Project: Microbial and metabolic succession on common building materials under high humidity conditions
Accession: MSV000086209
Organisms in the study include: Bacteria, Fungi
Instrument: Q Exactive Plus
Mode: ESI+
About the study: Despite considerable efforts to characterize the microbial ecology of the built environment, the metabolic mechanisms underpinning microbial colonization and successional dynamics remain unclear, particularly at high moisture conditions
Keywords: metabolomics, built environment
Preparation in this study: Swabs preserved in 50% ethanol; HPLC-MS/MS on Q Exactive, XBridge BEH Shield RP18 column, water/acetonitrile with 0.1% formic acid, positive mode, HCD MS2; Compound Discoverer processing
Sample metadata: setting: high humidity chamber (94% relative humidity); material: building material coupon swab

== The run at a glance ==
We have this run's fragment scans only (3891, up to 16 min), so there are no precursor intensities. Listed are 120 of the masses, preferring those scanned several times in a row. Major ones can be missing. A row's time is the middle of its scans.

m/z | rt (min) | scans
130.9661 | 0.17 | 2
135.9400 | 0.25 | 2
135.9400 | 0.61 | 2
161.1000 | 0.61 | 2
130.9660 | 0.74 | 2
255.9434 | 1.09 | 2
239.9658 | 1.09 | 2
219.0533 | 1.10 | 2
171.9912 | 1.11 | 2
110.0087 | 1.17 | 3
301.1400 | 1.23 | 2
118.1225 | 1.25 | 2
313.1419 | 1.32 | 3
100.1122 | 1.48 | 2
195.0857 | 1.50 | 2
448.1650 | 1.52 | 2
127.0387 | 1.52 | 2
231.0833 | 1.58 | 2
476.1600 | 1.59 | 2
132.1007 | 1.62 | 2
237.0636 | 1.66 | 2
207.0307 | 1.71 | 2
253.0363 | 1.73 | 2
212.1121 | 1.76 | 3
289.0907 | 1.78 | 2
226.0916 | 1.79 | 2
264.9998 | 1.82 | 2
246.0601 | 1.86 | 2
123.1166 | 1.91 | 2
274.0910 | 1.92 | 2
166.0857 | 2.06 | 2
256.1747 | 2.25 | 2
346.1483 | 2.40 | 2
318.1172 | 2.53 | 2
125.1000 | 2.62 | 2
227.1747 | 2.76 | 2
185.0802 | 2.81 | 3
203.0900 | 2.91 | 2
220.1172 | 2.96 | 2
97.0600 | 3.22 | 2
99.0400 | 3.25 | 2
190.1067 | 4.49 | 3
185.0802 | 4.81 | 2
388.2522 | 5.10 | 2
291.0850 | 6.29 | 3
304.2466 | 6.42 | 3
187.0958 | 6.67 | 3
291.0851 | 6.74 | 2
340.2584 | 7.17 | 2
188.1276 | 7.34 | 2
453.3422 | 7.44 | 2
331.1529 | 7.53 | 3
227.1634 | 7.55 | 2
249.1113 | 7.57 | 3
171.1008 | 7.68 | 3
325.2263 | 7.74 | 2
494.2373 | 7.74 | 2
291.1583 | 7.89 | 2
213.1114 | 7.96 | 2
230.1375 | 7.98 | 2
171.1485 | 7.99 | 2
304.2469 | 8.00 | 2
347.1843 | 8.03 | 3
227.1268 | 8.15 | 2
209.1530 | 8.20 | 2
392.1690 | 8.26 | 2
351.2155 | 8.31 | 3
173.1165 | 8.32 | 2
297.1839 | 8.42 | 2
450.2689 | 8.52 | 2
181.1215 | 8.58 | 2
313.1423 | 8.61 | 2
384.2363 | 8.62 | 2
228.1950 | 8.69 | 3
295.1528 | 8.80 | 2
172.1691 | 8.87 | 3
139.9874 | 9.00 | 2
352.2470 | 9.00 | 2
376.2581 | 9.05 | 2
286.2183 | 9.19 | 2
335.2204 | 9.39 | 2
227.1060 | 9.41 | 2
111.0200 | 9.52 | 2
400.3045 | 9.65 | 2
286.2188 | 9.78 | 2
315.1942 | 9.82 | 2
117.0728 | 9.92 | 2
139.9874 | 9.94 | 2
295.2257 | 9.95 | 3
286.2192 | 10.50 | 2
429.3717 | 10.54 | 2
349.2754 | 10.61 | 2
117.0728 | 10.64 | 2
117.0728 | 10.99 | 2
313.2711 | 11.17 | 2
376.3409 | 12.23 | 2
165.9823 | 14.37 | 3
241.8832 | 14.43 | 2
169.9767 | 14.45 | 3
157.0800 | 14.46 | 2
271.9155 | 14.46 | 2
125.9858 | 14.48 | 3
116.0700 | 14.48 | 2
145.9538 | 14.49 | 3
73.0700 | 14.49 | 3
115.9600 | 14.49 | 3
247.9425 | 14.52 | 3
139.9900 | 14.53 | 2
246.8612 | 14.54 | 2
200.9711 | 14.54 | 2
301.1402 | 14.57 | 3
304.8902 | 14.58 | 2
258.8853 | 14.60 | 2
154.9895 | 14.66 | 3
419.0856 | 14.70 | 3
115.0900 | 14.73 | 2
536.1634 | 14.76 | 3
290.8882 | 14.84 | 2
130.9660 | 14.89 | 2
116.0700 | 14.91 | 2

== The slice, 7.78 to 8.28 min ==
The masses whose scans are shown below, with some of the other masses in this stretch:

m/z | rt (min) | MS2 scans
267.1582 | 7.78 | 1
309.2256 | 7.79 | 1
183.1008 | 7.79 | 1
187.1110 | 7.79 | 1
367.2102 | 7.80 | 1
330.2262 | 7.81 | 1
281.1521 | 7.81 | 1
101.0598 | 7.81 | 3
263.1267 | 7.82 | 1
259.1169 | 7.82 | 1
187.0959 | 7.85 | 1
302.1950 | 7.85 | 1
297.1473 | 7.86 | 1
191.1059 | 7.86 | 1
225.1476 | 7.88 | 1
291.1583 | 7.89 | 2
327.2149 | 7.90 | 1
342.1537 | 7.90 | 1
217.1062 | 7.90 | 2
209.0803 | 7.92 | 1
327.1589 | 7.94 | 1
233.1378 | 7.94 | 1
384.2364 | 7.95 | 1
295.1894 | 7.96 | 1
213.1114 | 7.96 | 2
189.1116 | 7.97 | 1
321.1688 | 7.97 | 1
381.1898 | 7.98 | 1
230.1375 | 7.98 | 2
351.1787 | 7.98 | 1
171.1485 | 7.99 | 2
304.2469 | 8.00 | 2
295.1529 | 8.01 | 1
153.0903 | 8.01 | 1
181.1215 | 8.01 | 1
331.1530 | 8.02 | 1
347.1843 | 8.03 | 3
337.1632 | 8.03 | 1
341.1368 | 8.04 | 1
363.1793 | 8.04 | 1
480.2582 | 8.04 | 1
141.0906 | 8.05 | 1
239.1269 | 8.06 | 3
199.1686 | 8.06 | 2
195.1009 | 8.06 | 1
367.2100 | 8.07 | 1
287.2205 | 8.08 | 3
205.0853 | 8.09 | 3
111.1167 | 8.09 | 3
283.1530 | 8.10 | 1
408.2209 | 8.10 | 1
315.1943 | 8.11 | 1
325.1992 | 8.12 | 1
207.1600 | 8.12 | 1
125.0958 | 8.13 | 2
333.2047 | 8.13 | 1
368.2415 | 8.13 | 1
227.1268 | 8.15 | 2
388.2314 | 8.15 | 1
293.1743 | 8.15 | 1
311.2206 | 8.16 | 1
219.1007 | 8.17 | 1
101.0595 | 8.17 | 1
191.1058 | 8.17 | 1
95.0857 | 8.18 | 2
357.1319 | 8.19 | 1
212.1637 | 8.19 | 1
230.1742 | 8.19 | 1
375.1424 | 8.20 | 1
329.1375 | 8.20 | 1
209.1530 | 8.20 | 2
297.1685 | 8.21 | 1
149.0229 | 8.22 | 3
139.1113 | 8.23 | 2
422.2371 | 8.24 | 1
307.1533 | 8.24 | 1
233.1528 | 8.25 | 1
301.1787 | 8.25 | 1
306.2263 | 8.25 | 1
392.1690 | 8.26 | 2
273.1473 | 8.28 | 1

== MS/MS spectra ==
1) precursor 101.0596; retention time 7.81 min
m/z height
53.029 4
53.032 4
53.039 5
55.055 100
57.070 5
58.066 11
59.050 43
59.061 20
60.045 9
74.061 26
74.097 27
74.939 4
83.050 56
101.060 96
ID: Likely formula C5H8O2 ([M+H]+, ion C5H9O2+).
Ranked candidates for C5H8O2 [M+H]+:
- Acetylacetone, CC(=O)CC(C)=O 0.18
- 4-Oxopentanal, CC(=O)CCC=O 0.10
- Glutaraldehyde, O=CCCCC=O 0.09
- other 0.63
Peaks:
- m/z 53.039 C4H5+ (CH4O2 lost)
- m/z 55.055 C4H7+ (CH2O2 lost)
- m/z 57.070 C4H9+ (CO2 lost)
- m/z 59.050 C3H7O+ (C2H2O lost)
- m/z 83.050 C5H7O+ (H2O lost)
- m/z 101.060 C5H9O2+ (precursor)

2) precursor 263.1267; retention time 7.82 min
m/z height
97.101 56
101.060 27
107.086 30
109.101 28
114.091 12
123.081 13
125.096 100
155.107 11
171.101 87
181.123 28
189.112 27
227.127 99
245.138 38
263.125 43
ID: The ion is C15H19O4+.
Peaks:
- m/z 97.101 C7H13+ (C8H6O4 lost)
- m/z 101.060 C5H9O2+ (C10H10O2 lost)
- m/z 107.086 C8H11+ (C7H8O4 lost)
- m/z 109.101 C8H13+ (C7H6O4 lost)
- m/z 123.081 C8H11O+ (C7H8O3 lost)
- m/z 125.096 C8H13O+ (C7H6O3 lost)
- m/z 155.107 C9H15O2+ (C6H4O2 lost)
- m/z 171.101 C9H15O3+ (C6H4O lost)
- m/z 181.123 C11H17O2+ (C4H2O2 lost)
- m/z 263.125 C15H19O4+ (precursor)

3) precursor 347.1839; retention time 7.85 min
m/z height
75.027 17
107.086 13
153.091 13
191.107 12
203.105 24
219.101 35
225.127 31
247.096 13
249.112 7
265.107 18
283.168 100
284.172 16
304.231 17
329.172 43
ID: The ion is C20H27O5+.
Ranked candidates for C20H26O5 [M+H]+:
- CC(CO)c1ccc2c(c1)C(=O)CC1C(C)(C(=O)O)CCC(O)C21C 0.11
- CC(O)(CO)c1ccc2c(c1)C(=O)CC1C(C)(C(=O)O)CCCC21C 0.04
- other 0.85
Peaks:
- m/z 107.086 C8H11+
- m/z 153.091 C9H13O2+ (C11H14O3 lost)
- m/z 191.107 C12H15O2+ (C8H12O3 lost)
- m/z 203.105 C13H15O2+ (C7H12O3 lost)
- m/z 219.101 C13H15O3+ (C7H12O2 lost)
- m/z 225.127 C16H17O+ (C4H10O4 lost)
- m/z 247.096 C14H15O4+ (C6H12O lost)
- m/z 249.112 C14H17O4+ (C6H10O lost)
- m/z 265.107 C14H17O5+ (C6H10 lost)
- m/z 283.168 C19H23O2+ (CH2O2 + H2O lost)

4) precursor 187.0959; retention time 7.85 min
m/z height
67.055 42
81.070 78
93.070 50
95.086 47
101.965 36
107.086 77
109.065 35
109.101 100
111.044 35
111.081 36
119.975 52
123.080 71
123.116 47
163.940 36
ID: The ion is C9H15O4+.
Peaks:
- m/z 67.055 C5H7+ (C4H8O4 lost)
- m/z 81.070 C6H9+ (C3H6O4 lost)
- m/z 93.070 C7H9+ (C2H6O4 lost)
- m/z 95.086 C7H11+ (C2H4O4 lost)
- m/z 107.086 C8H11+ (CH4O4 lost)
- m/z 109.065 C7H9O+ (C2H6O3 lost)
- m/z 109.101 C8H13+ (CH2O4 lost)
- m/z 111.044 C6H7O2+ (C3H8O2 lost)
- m/z 111.081 C7H11O+ (C2H4O3 lost)
- m/z 123.080 C8H11O+ (CH2O2 + H2O lost)

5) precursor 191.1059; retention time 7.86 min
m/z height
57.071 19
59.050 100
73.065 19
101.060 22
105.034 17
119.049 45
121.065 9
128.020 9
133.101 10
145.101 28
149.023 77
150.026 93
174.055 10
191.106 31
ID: The ion is C12H15O2+.
Peaks:
- m/z 57.071 C4H9+ (C8H6O2 lost)
- m/z 59.050 C3H7O+ (C9H8O lost)
- m/z 73.065 C4H9O+ (C8H6O lost)
- m/z 101.060 C5H9O2+ (C7H6 lost)
- m/z 105.034 C7H5O+ (C5H10O lost)
- m/z 119.049 C8H7O+ (C4H8O lost)
- m/z 121.065 C8H9O+ (C4H6O lost)
- m/z 133.101 C10H13+ (C2H2O2 lost)
- m/z 145.101 C11H13+ (CH2O2 lost)
- m/z 191.106 C12H15O2+ (precursor)

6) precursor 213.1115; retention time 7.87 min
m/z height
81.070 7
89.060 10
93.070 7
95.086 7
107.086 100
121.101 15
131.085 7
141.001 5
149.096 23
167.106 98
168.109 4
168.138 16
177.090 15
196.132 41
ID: Likely formula C11H16O4 ([M+H]+, ion C11H17O4+).
Peaks:
- m/z 81.070 C6H9+ (C5H8O4 lost)
- m/z 89.060 C4H9O2+ (C7H8O2 lost)
- m/z 93.070 C7H9+ (C4H8O4 lost)
- m/z 95.086 C7H11+ (C4H6O4 lost)
- m/z 107.086 C8H11+ (C3H6O4 lost)
- m/z 121.101 C9H13+ (C2H4O4 lost)
- m/z 131.085 C10H11+
- m/z 149.096 C10H13O+ (CH2O2 + H2O lost)
- m/z 167.106 C10H15O2+ (CH2O2 lost)
- m/z 177.090 C11H13O2+ (2 H2O lost)

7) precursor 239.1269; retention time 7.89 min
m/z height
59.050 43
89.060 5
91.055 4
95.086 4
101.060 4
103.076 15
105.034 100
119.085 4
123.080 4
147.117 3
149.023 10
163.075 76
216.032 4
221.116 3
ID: Likely formula C13H18O4 ([M+H]+, ion C13H19O4+).
Ranked candidates for C13H18O4 [M+H]+:
- 2-[2-(2-methoxyethoxy)ethoxy]-1-phenylethanone, COCCOCCOCC(=O)c1ccccc1 0.14
- 1-(2-hydroxypropoxy)propan-2-yl benzoate, CC(O)COCC(C)OC(=O)c1ccccc1 0.09
- other 0.77
Peaks:
- m/z 59.050 C3H7O+ (C10H12O3 lost)
- m/z 89.060 C4H9O2+ (C9H10O2 lost)
- m/z 103.076 C5H11O2+ (C8H8O2 lost)
- m/z 105.034 C7H5O+ (C6H14O3 lost)
- m/z 123.080 C8H11O+ (C5H8O3 lost)
- m/z 163.075 C10H11O2+ (C3H8O2 lost)

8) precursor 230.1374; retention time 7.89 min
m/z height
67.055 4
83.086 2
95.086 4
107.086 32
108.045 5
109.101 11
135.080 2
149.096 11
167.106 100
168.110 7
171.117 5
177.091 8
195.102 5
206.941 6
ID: Elutes with scan 6, and together they fit one molecule, C11H16O4, as [M+H]+ there and [M+NH4]+ here. That would make the ion C11H20NO4+.
Peaks:
- m/z 67.055 C5H7+ (C6H13NO4 lost)
- m/z 107.086 C8H11+ (C3H9NO4 lost)
- m/z 109.101 C8H13+ (C3H7NO4 lost)
- m/z 149.096 C10H13O+
- m/z 167.106 C10H15O2+ (CH5NO2 lost)
- m/z 177.091 C11H13O2+ (2 H2O + NH3 lost)
- m/z 195.102 C11H15O3+ (H2O + NH3 lost)

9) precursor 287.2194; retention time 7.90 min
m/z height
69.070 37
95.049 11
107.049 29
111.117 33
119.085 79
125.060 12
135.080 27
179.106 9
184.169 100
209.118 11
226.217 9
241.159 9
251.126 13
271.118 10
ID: The ion is C16H31O4+. This scan alone may not settle the call.
Peaks:
- m/z 69.070 C5H9+
- m/z 95.049 C6H7O+
- m/z 107.049 C7H7O+
- m/z 111.117 C8H15+ (C8H16O4 lost)
- m/z 119.085 C9H11+
- m/z 125.060 C7H9O2+
- m/z 135.080 C9H11O+

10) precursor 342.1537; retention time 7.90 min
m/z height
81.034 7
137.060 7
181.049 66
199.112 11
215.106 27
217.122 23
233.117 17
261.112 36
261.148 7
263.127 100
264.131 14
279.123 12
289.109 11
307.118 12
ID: Likely formula C16H20O7 ([M+NH4]+, ion C16H24NO7+).
Peaks:
- m/z 81.034 C5H5O+
- m/z 137.060 C8H9O2+
- m/z 181.049 C9H9O4+ (C7H15NO3 lost)
- m/z 199.112 C14H15O+
- m/z 215.106 C14H15O2+
- m/z 217.122 C14H17O2+ (C2H7NO5 lost)
- m/z 233.117 C14H17O3+ (C2H7NO4 lost)
- m/z 261.112 C15H17O4+
- m/z 263.127 C15H19O4+ (CH5NO3 lost)
- m/z 279.123 C15H19O5+ (CH5NO2 lost)
- m/z 307.118 C16H19O6+ (H2O + NH3 lost)

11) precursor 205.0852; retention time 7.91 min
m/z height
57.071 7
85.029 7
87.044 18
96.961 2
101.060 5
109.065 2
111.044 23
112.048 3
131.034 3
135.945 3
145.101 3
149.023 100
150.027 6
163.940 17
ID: The ion is C12H13O3+.
Peaks:
- m/z 57.071 C4H9+ (C8H4O3 lost)
- m/z 85.029 C4H5O2+ (C8H8O lost)
- m/z 87.044 C4H7O2+ (C8H6O lost)
- m/z 101.060 C5H9O2+ (C7H4O lost)
- m/z 111.044 C6H7O2+ (C6H6O lost)
- m/z 149.023 C8H5O3+ (C4H8 lost)

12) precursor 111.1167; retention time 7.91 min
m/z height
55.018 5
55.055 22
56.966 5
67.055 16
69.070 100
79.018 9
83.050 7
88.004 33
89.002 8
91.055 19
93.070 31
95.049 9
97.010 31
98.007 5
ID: The ion is C8H15+. Possibly formed in the source.
Peaks:
- m/z 55.055 C4H7+ (C4H8 lost)
- m/z 67.055 C5H7+ (C3H8 lost)
- m/z 69.070 C5H9+ (C3H6 lost)

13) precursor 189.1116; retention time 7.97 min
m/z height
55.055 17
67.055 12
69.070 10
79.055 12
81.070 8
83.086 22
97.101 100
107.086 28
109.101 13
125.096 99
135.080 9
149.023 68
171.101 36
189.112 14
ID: Neutral formula C9H16O4 ([M+H]+); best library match Azelaic acid, SMILES O=C(O)CCCCCCCC(=O)O. Compound class: Lipids and lipid-like molecules > Fatty Acyls.
Peaks:
- m/z 55.055 C4H7+ (C5H10O4 lost)
- m/z 67.055 C5H7+ (C4H10O4 lost)
- m/z 69.070 C5H9+ (C4H8O4 lost)
- m/z 79.055 C6H7+
- m/z 81.070 C6H9+ (C3H8O4 lost)
- m/z 83.086 C6H11+ (C3H6O4 lost)
- m/z 97.101 C7H13+ (C2H4O4 lost)
- m/z 107.086 C8H11+
- m/z 125.096 C8H13O+ (CH2O2 + H2O lost)
- m/z 135.080 C9H11O+ (3 H2O lost)
- m/z 171.101 C9H15O3+ (H2O lost)
- m/z 189.112 C9H17O4+ (precursor)

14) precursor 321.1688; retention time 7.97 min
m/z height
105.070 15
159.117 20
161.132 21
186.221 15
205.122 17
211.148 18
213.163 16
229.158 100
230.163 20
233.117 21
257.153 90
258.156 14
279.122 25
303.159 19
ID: Likely formula C18H24O5 ([M+H]+, ion C18H25O5+).
Peaks:
- m/z 105.070 C8H9+
- m/z 159.117 C12H15+ (C6H10O5 lost)
- m/z 161.132 C12H17+ (C6H8O5 lost)
- m/z 205.122 C13H17O2+ (C5H8O3 lost)
- m/z 211.148 C16H19+ (C2H6O5 lost)
- m/z 213.163 C16H21+ (C2H4O5 lost)
- m/z 229.158 C16H21O+ (C2H4O4 lost)
- m/z 233.117 C14H17O3+ (C4H8O2 lost)
- m/z 257.153 C17H21O2+ (CH2O2 + H2O lost)
- m/z 279.122 C15H19O5+ (C3H6 lost)
- m/z 303.159 C18H23O4+ (H2O lost)

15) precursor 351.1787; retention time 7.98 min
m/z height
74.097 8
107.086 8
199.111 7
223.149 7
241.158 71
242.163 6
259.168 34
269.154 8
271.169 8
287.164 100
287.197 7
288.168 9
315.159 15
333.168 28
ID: Likely formula C19H26O6 ([M+H]+, ion C19H27O6+).
Peaks:
- m/z 107.086 C8H11+
- m/z 199.111 C14H15O+ (C5H12O5 lost)
- m/z 223.149 C17H19+
- m/z 241.158 C17H21O+ (C2H6O5 lost)
- m/z 259.168 C17H23O2+ (C2H4O4 lost)
- m/z 269.154 C18H21O2+
- m/z 271.169 C18H23O2+ (CH4O4 lost)
- m/z 287.164 C18H23O3+ (CH2O2 + H2O lost)
- m/z 315.159 C19H23O4+ (2 H2O lost)
- m/z 333.168 C19H25O5+ (H2O lost)

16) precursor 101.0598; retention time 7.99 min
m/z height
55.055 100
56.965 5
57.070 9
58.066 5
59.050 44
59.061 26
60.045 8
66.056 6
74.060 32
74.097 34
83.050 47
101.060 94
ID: The ion is C5H9O2+. Likely class: Lactones. Possibly formed in the source.
Peaks:
- m/z 55.055 C4H7+ (CH2O2 lost)
- m/z 57.070 C4H9+ (CO2 lost)
- m/z 59.050 C3H7O+ (C2H2O lost)
- m/z 83.050 C5H7O+ (H2O lost)
- m/z 101.060 C5H9O2+ (precursor)

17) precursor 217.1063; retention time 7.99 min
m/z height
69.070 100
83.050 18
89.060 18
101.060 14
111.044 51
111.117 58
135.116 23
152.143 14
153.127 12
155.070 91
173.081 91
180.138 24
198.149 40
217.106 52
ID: The ion is C10H17O5+. Possibly formed in the source.
Peaks:
- m/z 69.070 C5H9+ (C5H8O5 lost)
- m/z 83.050 C5H7O+ (C5H10O4 lost)
- m/z 89.060 C4H9O2+ (C6H8O3 lost)
- m/z 101.060 C5H9O2+ (C5H8O3 lost)
- m/z 111.044 C6H7O2+ (C4H10O3 lost)
- m/z 111.117 C8H15+ (C2H2O5 lost)
- m/z 155.070 C8H11O3+ (C2H6O2 lost)
- m/z 173.081 C8H13O4+ (C2H4O lost)
- m/z 217.106 C10H17O5+ (precursor)

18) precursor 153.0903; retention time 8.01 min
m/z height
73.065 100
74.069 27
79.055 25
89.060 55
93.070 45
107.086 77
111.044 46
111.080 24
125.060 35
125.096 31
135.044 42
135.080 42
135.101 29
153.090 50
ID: Elutes with scan 13, and the two masses fit one molecule, C9H16O4, as [M+H]+ there and [M+H-2H2O]+ here. That would make the ion C9H13O2+.
Peaks:
- m/z 73.065 C4H9O+ (C5H4O lost)
- m/z 79.055 C6H7+ (C3H6O2 lost)
- m/z 93.070 C7H9+ (C2H4O2 lost)
- m/z 107.086 C8H11+ (CH2O2 lost)
- m/z 111.044 C6H7O2+ (C3H6 lost)
- m/z 111.080 C7H11O+ (C2H2O lost)
- m/z 125.060 C7H9O2+ (C2H4 lost)
- m/z 125.096 C8H13O+ (CO lost)
- m/z 135.080 C9H11O+ (H2O lost)
- m/z 153.090 C9H13O2+ (precursor)

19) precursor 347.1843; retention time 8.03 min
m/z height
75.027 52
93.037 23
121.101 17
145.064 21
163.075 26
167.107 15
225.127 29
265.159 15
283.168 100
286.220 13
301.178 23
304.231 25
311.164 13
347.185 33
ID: The ion is C20H27O5+.
Peaks:
- m/z 121.101 C9H13+
- m/z 145.064 C10H9O+
- m/z 163.075 C10H11O2+ (C10H16O3 lost)
- m/z 167.107 C10H15O2+ (C10H12O3 lost)
- m/z 225.127 C16H17O+ (C4H10O4 lost)
- m/z 265.159 C19H21O+
- m/z 283.168 C19H23O2+ (CH2O2 + H2O lost)
- m/z 301.178 C19H25O3+ (CH2O2 lost)
- m/z 311.164 C20H23O3+ (2 H2O lost)
- m/z 347.185 C20H27O5+ (precursor)

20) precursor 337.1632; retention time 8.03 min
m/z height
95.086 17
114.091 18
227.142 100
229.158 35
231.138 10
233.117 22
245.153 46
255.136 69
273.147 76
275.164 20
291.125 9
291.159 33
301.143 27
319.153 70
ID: Likely formula C18H24O6 ([M+H]+, ion C18H25O6+).
Peaks:
- m/z 95.086 C7H11+
- m/z 227.142 C16H19O+ (C2H6O5 lost)
- m/z 229.158 C16H21O+ (C2H4O5 lost)
- m/z 231.138 C15H19O2+ (C3H6O4 lost)
- m/z 233.117 C14H17O3+ (C4H8O3 lost)
- m/z 245.153 C16H21O2+ (C2H4O4 lost)
- m/z 255.136 C17H19O2+
- m/z 273.147 C17H21O3+ (CH2O2 + H2O lost)
- m/z 275.164 C17H23O3+ (CH2O3 lost)
- m/z 291.159 C17H23O4+ (CH2O2 lost)
- m/z 301.143 C18H21O4+ (2 H2O lost)
- m/z 319.153 C18H23O5+ (H2O lost)

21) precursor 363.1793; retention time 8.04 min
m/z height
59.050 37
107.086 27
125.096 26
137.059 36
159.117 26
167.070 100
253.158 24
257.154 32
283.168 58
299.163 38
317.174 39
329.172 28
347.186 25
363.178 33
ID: Likely formula C20H26O6 ([M+H]+, ion C20H27O6+).
Peaks:
- m/z 59.050 C3H7O+
- m/z 107.086 C8H11+
- m/z 125.096 C8H13O+
- m/z 137.059 C8H9O2+
- m/z 159.117 C12H15+
- m/z 167.070 C9H11O3+ (C11H16O3 lost)
- m/z 253.158 C18H21O+ (C2H6O5 lost)
- m/z 257.154 C17H21O2+ (C3H6O4 lost)
- m/z 283.168 C19H23O2+ (CH4O4 lost)
- m/z 299.163 C19H23O3+ (CH2O2 + H2O lost)
- m/z 317.174 C19H25O4+ (CH2O2 lost)
- m/z 363.178 C20H27O6+ (precursor)

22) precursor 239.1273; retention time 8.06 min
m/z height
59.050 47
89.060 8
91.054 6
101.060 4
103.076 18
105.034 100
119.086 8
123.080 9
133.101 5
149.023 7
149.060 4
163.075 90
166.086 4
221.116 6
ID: Likely formula C13H18O4 ([M+H]+, ion C13H19O4+).
Ranked candidates for C13H18O4 [M+H]+:
- 2-[2-(2-methoxyethoxy)ethoxy]-1-phenylethanone, COCCOCCOCC(=O)c1ccccc1 0.14
- 1-(2-hydroxypropoxy)propan-2-yl benzoate, CC(O)COCC(C)OC(=O)c1ccccc1 0.09
- other 0.77
Peaks:
- m/z 59.050 C3H7O+ (C10H12O3 lost)
- m/z 89.060 C4H9O2+ (C9H10O2 lost)
- m/z 91.054 C7H7+ (C6H12O4 lost)
- m/z 101.060 C5H9O2+ (C8H10O2 lost)
- m/z 103.076 C5H11O2+ (C8H8O2 lost)
- m/z 105.034 C7H5O+ (C6H14O3 lost)
- m/z 119.086 C9H11+ (C4H8O4 lost)
- m/z 123.080 C8H11O+ (C5H8O3 lost)
- m/z 133.101 C10H13+ (C3H6O4 lost)
- m/z 149.060 C9H9O2+ (C4H10O2 lost)
- m/z 163.075 C10H11O2+ (C3H8O2 lost)
- m/z 221.116 C13H17O3+ (H2O lost)

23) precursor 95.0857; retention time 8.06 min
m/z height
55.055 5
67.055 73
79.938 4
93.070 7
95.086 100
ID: The ion is C7H11+.
Peaks:
- m/z 55.055 C4H7+ (C3H4 lost)
- m/z 67.055 C5H7+ (C2H4 lost)
- m/z 95.086 C7H11+ (precursor)

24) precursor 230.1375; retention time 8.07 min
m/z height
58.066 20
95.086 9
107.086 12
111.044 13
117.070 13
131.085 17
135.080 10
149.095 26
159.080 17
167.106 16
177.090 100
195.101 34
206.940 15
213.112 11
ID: Comes out with scan 6, and the two masses fit one molecule, C11H16O4, as [M+H]+ there and [M+NH4]+ here. That would make the ion C11H20NO4+.
Peaks:
- m/z 95.086 C7H11+ (C4H9NO4 lost)
- m/z 107.086 C8H11+ (C3H9NO4 lost)
- m/z 111.044 C6H7O2+ (C5H13NO2 lost)
- m/z 117.070 C9H9+
- m/z 131.085 C10H11+
- m/z 135.080 C9H11O+
- m/z 149.095 C10H13O+
- m/z 159.080 C11H11O+
- m/z 167.106 C10H15O2+ (CH5NO2 lost)
- m/z 177.090 C11H13O2+ (2 H2O + NH3 lost)
- m/z 195.101 C11H15O3+ (H2O + NH3 lost)
- m/z 213.112 C11H17O4+ (NH3 lost)

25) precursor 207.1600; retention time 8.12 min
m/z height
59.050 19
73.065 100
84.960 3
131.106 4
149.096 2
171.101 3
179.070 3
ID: Small ions: 73.065 C4H9O+, 59.050 C3H7O+.

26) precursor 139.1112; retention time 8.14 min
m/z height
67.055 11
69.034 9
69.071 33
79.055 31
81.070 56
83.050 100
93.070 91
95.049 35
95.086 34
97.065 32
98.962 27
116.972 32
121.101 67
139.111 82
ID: The ion is C9H15O+.
Peaks:
- m/z 67.055 C5H7+ (C4H8O lost)
- m/z 69.034 C4H5O+ (C5H10 lost)
- m/z 69.071 C5H9+ (C4H6O lost)
- m/z 79.055 C6H7+ (C3H8O lost)
- m/z 81.070 C6H9+ (C3H6O lost)
- m/z 83.050 C5H7O+ (C4H8 lost)
- m/z 93.070 C7H9+ (C2H6O lost)
- m/z 95.049 C6H7O+ (C3H8 lost)
- m/z 95.086 C7H11+ (C2H4O lost)
- m/z 97.065 C6H9O+ (C3H6 lost)
- m/z 121.101 C9H13+ (H2O lost)
- m/z 139.111 C9H15O+ (precursor)

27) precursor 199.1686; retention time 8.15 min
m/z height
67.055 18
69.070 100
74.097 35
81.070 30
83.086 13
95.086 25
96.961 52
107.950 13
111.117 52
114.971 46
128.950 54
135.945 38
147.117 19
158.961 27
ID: Likely formula C12H22O2 ([M+H]+, ion C12H23O2+).
Peaks:
- m/z 67.055 C5H7+ (C7H16O2 lost)
- m/z 69.070 C5H9+ (C7H14O2 lost)
- m/z 81.070 C6H9+ (C6H14O2 lost)
- m/z 83.086 C6H11+ (C6H12O2 lost)
- m/z 95.086 C7H11+ (C5H12O2 lost)
- m/z 111.117 C8H15+ (C4H8O2 lost)
- m/z 147.117 C11H15+

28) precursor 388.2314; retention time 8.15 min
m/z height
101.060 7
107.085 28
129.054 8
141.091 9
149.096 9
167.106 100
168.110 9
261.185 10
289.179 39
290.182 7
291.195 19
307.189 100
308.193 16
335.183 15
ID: Likely formula C19H30O7 ([M+NH4]+, ion C19H34NO7+).
Peaks:
- m/z 101.060 C5H9O2+
- m/z 107.085 C8H11+
- m/z 129.054 C6H9O3+
- m/z 141.091 C8H13O2+
- m/z 149.096 C10H13O+
- m/z 167.106 C10H15O2+
- m/z 261.185 C17H25O2+
- m/z 289.179 C18H25O3+
- m/z 291.195 C18H27O3+
- m/z 307.189 C18H27O4+
- m/z 335.183 C19H27O5+ (2 H2O + NH3 lost)

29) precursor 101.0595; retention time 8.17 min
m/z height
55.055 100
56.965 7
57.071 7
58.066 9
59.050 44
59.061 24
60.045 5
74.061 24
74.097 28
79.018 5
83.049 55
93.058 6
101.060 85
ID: Likely formula C5H8O2 ([M+H]+, ion C5H9O2+).
Ranked candidates for C5H8O2 [M+H]+:
- Acetylacetone, CC(=O)CC(C)=O 0.19
- 4-Oxopentanal, CC(=O)CCC=O 0.10
- Glutaraldehyde, O=CCCCC=O 0.09
- other 0.62
Peaks:
- m/z 55.055 C4H7+ (CH2O2 lost)
- m/z 57.071 C4H9+ (CO2 lost)
- m/z 59.050 C3H7O+ (C2H2O lost)
- m/z 83.049 C5H7O+ (H2O lost)
- m/z 101.060 C5H9O2+ (precursor)

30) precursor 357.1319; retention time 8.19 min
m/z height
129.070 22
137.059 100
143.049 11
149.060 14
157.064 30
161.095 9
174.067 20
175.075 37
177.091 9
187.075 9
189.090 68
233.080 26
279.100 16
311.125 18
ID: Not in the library, but it fragments like Nortrachelogenin (COc1cc(CC2COC(=O)C2(O)Cc2ccc(O)c(OC)c2)ccc1O) offset by -18.0106 = -H2O. That gives C20H21O6+. Treat the relationship as a lead only.
Peaks:
- m/z 129.070 C10H9+
- m/z 137.059 C8H9O2+
- m/z 143.049 C10H7O+
- m/z 149.060 C9H9O2+
- m/z 157.064 C11H9O+
- m/z 174.067 C11H10O2+•
- m/z 175.075 C11H11O2+ (C9H10O4 lost)
- m/z 187.075 C12H11O2+ (C8H10O4 lost)
- m/z 189.090 C12H13O2+ (C8H8O4 lost)
- m/z 233.080 C13H13O4+ (C7H8O2 lost)
- m/z 279.100 C18H15O3+ (C2H6O3 lost)

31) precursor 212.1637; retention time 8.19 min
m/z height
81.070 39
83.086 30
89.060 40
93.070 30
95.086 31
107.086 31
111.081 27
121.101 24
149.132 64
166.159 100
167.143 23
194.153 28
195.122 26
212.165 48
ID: The ion is C12H22NO2+.
Peaks:
- m/z 81.070 C6H9+ (C6H13NO2 lost)
- m/z 83.086 C6H11+ (C6H11NO2 lost)
- m/z 93.070 C7H9+ (C5H13NO2 lost)
- m/z 95.086 C7H11+ (C5H11NO2 lost)
- m/z 107.086 C8H11+ (C4H11NO2 lost)
- m/z 111.081 C7H11O+ (C5H11NO lost)
- m/z 121.101 C9H13+ (C3H9NO2 lost)
- m/z 149.132 C11H17+ (CH5NO2 lost)
- m/z 166.159 C11H20N+ (CH2O2 lost)
- m/z 167.143 C11H19O+ (CH3NO lost)
- m/z 194.153 C12H20NO+ (H2O lost)
- m/z 212.165 C12H22NO2+ (precursor)

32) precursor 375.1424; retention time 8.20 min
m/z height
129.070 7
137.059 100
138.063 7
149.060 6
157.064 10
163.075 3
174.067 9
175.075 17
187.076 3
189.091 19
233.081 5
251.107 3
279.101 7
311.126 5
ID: C20H22O7, [M+H]+: Nortrachelogenin or an isomer (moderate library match). COc1cc(CC2COC(=O)C2(O)Cc2ccc(O)c(OC)c2)ccc1O. (Furanoid lignans).
Peaks:
- m/z 129.070 C10H9+
- m/z 137.059 C8H9O2+
- m/z 149.060 C9H9O2+
- m/z 157.064 C11H9O+
- m/z 163.075 C10H11O2+
- m/z 175.075 C11H11O2+
- m/z 187.076 C12H11O2+ (C8H12O5 lost)
- m/z 189.091 C12H13O2+ (C8H10O5 lost)
- m/z 233.081 C13H13O4+ (C7H10O3 lost)
- m/z 251.107 C17H15O2+ (C3H8O5 lost)
- m/z 279.101 C18H15O3+
- m/z 311.126 C19H19O4+ (CH2O2 + H2O lost)

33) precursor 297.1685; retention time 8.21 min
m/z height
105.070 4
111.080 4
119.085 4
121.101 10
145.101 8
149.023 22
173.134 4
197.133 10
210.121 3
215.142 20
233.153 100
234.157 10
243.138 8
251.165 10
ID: Likely formula C16H24O5 ([M+H]+, ion C16H25O5+).
Peaks:
- m/z 121.101 C9H13+ (C7H12O5 lost)
- m/z 145.101 C11H13+ (C5H12O5 lost)
- m/z 149.023 C8H5O3+
- m/z 197.133 C15H17+
- m/z 215.142 C15H19O+
- m/z 233.153 C15H21O2+ (CH2O2 + H2O lost)
- m/z 243.138 C16H19O2+ (3 H2O lost)
- m/z 251.165 C15H23O3+ (CH2O2 lost)

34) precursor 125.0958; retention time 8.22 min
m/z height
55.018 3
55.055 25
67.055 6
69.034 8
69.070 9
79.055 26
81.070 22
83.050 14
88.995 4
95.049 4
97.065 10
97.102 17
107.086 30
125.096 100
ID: The ion is C8H13O+.
Peaks:
- m/z 55.018 C3H3O+ (C5H10 lost)
- m/z 55.055 C4H7+ (C4H6O lost)
- m/z 67.055 C5H7+ (C3H6O lost)
- m/z 69.034 C4H5O+ (C4H8 lost)
- m/z 69.070 C5H9+ (C3H4O lost)
- m/z 79.055 C6H7+ (C2H6O lost)
- m/z 81.070 C6H9+ (C2H4O lost)
- m/z 83.050 C5H7O+ (C3H6 lost)
- m/z 95.049 C6H7O+ (C2H6 lost)
- m/z 97.065 C6H9O+ (C2H4 lost)
- m/z 97.102 C7H13+ (CO lost)
- m/z 107.086 C8H11+ (H2O lost)
- m/z 125.096 C8H13O+ (precursor)

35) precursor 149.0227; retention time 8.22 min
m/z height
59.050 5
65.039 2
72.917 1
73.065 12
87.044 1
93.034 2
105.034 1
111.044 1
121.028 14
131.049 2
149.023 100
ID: The ion is C8H5O3+.
Peaks:
- m/z 65.039 C5H5+ (C3O3 lost)
- m/z 93.034 C6H5O+ (C2O2 lost)
- m/z 105.034 C7H5O+ (CO2 lost)
- m/z 121.028 C7H5O2+ (CO lost)
- m/z 149.023 C8H5O3+ (precursor)

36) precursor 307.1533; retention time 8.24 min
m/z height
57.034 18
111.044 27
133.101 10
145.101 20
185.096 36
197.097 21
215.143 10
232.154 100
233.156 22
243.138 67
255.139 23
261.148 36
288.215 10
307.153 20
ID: Likely formula C17H22O5 ([M+H]+, ion C17H23O5+).
Peaks:
- m/z 57.034 C3H5O+
- m/z 111.044 C6H7O2+ (C11H16O3 lost)
- m/z 133.101 C10H13+ (C7H10O5 lost)
- m/z 145.101 C11H13+ (C6H10O5 lost)
- m/z 185.096 C13H13O+ (C4H10O4 lost)
- m/z 215.143 C15H19O+ (C2H4O4 lost)
- m/z 243.138 C16H19O2+ (CH2O2 + H2O lost)
- m/z 261.148 C16H21O3+ (CH2O2 lost)
- m/z 307.153 C17H23O5+ (precursor)

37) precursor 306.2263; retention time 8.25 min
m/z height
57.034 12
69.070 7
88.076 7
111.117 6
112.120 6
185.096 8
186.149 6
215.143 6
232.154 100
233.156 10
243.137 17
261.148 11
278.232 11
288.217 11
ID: Likely formula C15H31NO5 ([M+H]+, ion C15H32NO5+).
Ranked candidates for C15H31NO5 [M+H]+:
- 1-(5-butoxypentyl)-2-(hydroxymethyl)piperidine-3,4,5-triol, CCCCOCCCCCN1CC(O)C(O)C(O)C1CO 0.18
- other 0.82
Peaks:
- m/z 57.034 C3H5O+
- m/z 69.070 C5H9+
- m/z 88.076 C4H10NO+
- m/z 111.117 C8H15+ (C7H17NO5 lost)
- m/z 186.149 C10H20NO2+ (C5H12O3 lost)
- m/z 232.154 C11H22NO4+ (C4H10O lost)
- m/z 278.232 C14H32NO4+ (CO lost)
- m/z 288.217 C15H30NO4+ (H2O lost)

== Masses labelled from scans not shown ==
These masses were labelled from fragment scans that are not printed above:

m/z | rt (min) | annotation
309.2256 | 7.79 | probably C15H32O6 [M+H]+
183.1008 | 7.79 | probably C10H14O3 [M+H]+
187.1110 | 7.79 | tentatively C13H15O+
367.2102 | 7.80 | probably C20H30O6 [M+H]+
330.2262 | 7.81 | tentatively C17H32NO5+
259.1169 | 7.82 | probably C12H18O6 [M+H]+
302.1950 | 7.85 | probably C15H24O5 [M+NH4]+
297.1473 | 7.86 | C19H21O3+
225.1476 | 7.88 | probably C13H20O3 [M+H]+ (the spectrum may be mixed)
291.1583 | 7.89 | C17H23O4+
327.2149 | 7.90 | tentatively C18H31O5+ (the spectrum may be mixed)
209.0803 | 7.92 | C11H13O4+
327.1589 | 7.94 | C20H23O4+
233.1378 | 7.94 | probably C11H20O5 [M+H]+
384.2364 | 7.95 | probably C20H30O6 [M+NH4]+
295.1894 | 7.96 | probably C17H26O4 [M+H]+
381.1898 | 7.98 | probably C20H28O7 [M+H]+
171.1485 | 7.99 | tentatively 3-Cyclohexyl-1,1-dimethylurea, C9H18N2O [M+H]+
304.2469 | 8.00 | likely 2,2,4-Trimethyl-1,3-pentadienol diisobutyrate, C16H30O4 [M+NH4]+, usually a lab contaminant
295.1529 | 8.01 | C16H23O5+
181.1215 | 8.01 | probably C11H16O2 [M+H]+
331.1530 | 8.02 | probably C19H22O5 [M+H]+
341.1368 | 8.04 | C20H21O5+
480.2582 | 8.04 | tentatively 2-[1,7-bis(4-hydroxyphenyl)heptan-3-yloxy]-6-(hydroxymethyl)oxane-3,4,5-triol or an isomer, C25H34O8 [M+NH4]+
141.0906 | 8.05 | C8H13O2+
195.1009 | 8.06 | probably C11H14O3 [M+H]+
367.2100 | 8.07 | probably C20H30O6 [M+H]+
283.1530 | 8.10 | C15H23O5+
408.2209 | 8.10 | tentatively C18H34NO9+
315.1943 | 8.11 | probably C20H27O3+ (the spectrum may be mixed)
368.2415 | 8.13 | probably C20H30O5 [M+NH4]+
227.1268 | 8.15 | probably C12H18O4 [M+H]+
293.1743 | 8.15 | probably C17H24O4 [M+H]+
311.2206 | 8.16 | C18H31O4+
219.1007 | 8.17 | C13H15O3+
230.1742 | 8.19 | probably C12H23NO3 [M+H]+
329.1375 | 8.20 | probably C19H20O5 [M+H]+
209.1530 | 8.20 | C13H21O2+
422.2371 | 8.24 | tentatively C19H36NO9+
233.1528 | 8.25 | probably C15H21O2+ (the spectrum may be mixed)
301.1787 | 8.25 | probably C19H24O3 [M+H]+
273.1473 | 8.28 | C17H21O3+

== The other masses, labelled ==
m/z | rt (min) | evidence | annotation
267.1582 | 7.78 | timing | probably [M+H-H2O]+ of the molecule that gives 302.1950 (C15H24O5)
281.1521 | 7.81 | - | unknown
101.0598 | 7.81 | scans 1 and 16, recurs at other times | probably C5H8O2 [M+H]+ (perhaps background, or a peak's tail)
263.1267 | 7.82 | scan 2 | C15H19O4+
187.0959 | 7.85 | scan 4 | C9H15O4+
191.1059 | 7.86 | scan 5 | C12H15O2+
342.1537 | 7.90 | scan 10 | probably C16H20O7 [M+NH4]+
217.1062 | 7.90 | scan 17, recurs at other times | C10H17O5+ (perhaps background, or a peak's tail)
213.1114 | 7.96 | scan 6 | probably C11H16O4 [M+H]+
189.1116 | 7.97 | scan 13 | putatively Azelaic acid, C9H16O4 [M+H]+
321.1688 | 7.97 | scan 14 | probably C18H24O5 [M+H]+
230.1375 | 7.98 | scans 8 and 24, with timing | probably [M+NH4]+ of the molecule that gives 213.1114 (C11H16O4)
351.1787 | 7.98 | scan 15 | probably C19H26O6 [M+H]+
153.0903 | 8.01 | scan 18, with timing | probably [M+H-2H2O]+ of the molecule that gives 189.1116 (putatively Azelaic acid)
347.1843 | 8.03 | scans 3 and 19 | C20H27O5+
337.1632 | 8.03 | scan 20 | probably C18H24O6 [M+H]+
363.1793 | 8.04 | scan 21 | probably C20H26O6 [M+H]+
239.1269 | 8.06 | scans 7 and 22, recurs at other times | probably C13H18O4 [M+H]+ (perhaps background, or a peak's tail)
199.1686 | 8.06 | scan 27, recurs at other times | probably C12H22O2 [M+H]+ (perhaps background, or a peak's tail)
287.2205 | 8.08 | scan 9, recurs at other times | probably C16H31O4+ (perhaps background, or a peak's tail)
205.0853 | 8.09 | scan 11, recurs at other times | C12H13O3+ (perhaps background, or a peak's tail)
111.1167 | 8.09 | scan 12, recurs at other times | C8H15+ (perhaps background, or a peak's tail)
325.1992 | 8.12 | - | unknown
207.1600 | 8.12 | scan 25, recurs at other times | unknown (perhaps background, or a peak's tail)
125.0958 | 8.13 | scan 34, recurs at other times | C8H13O+ (perhaps background, or a peak's tail)
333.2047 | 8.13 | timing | probably [M+H-H2O]+ of the molecule that gives 368.2415 (C20H30O5)
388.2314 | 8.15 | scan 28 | probably C19H30O7 [M+NH4]+
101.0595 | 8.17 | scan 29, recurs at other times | probably C5H8O2 [M+H]+ (perhaps background, or a peak's tail)
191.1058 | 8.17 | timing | probably [M+H-2H2O]+ of the molecule that gives 227.1268 (C12H18O4)
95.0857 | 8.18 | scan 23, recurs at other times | C7H11+ (perhaps background, or a peak's tail)
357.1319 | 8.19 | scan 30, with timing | probably [M+H-H2O]+ of the molecule that gives 375.1424 (tentatively Nortrachelogenin or an isomer)
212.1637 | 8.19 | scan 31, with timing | probably [M+H-H2O]+ of the molecule that gives 230.1742 (C12H23NO3)
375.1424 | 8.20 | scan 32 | tentatively Nortrachelogenin or an isomer, C20H22O7 [M+H]+
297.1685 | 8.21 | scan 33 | probably C16H24O5 [M+H]+
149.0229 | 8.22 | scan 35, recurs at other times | C8H5O3+ (perhaps background, or a peak's tail)
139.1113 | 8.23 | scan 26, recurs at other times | C9H15O+ (perhaps background, or a peak's tail)
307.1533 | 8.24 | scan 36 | probably C17H22O5 [M+H]+
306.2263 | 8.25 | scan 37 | probably C15H31NO5 [M+H]+
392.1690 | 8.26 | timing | probably [M+NH4]+ of the molecule that gives 375.1424 (tentatively Nortrachelogenin or an isomer)

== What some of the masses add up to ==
- At 7.85 min, 2 masses probably come from one molecule, C15H24O5: 302.1950 [M+NH4]+ and 267.1582 [M+H-H2O]+.
- At 7.96 min, 2 masses probably come from one molecule, C11H16O4: 213.1114 [M+H]+ and 230.1375 [M+NH4]+.
- At 7.97 min, 2 masses probably come from one molecule, putatively Azelaic acid (C9H16O4): 189.1116 [M+H]+ and 153.0903 [M+H-2H2O]+.
- At 8.13 min, 2 masses probably come from one molecule, C20H30O5: 368.2415 [M+NH4]+ and 333.2047 [M+H-H2O]+.
- At 8.15 min, 2 masses probably come from one molecule, C12H18O4: 227.1268 [M+H]+ and 191.1058 [M+H-2H2O]+.
- At 8.19 min, 2 masses probably come from one molecule, C12H23NO3: 230.1742 [M+H]+ and 212.1637 [M+H-H2O]+.
- At 8.20 min, 3 masses probably come from one molecule, tentatively Nortrachelogenin or an isomer (C20H22O7): 375.1424 [M+H]+, 392.1690 [M+NH4]+ and 357.1319 [M+H-H2O]+.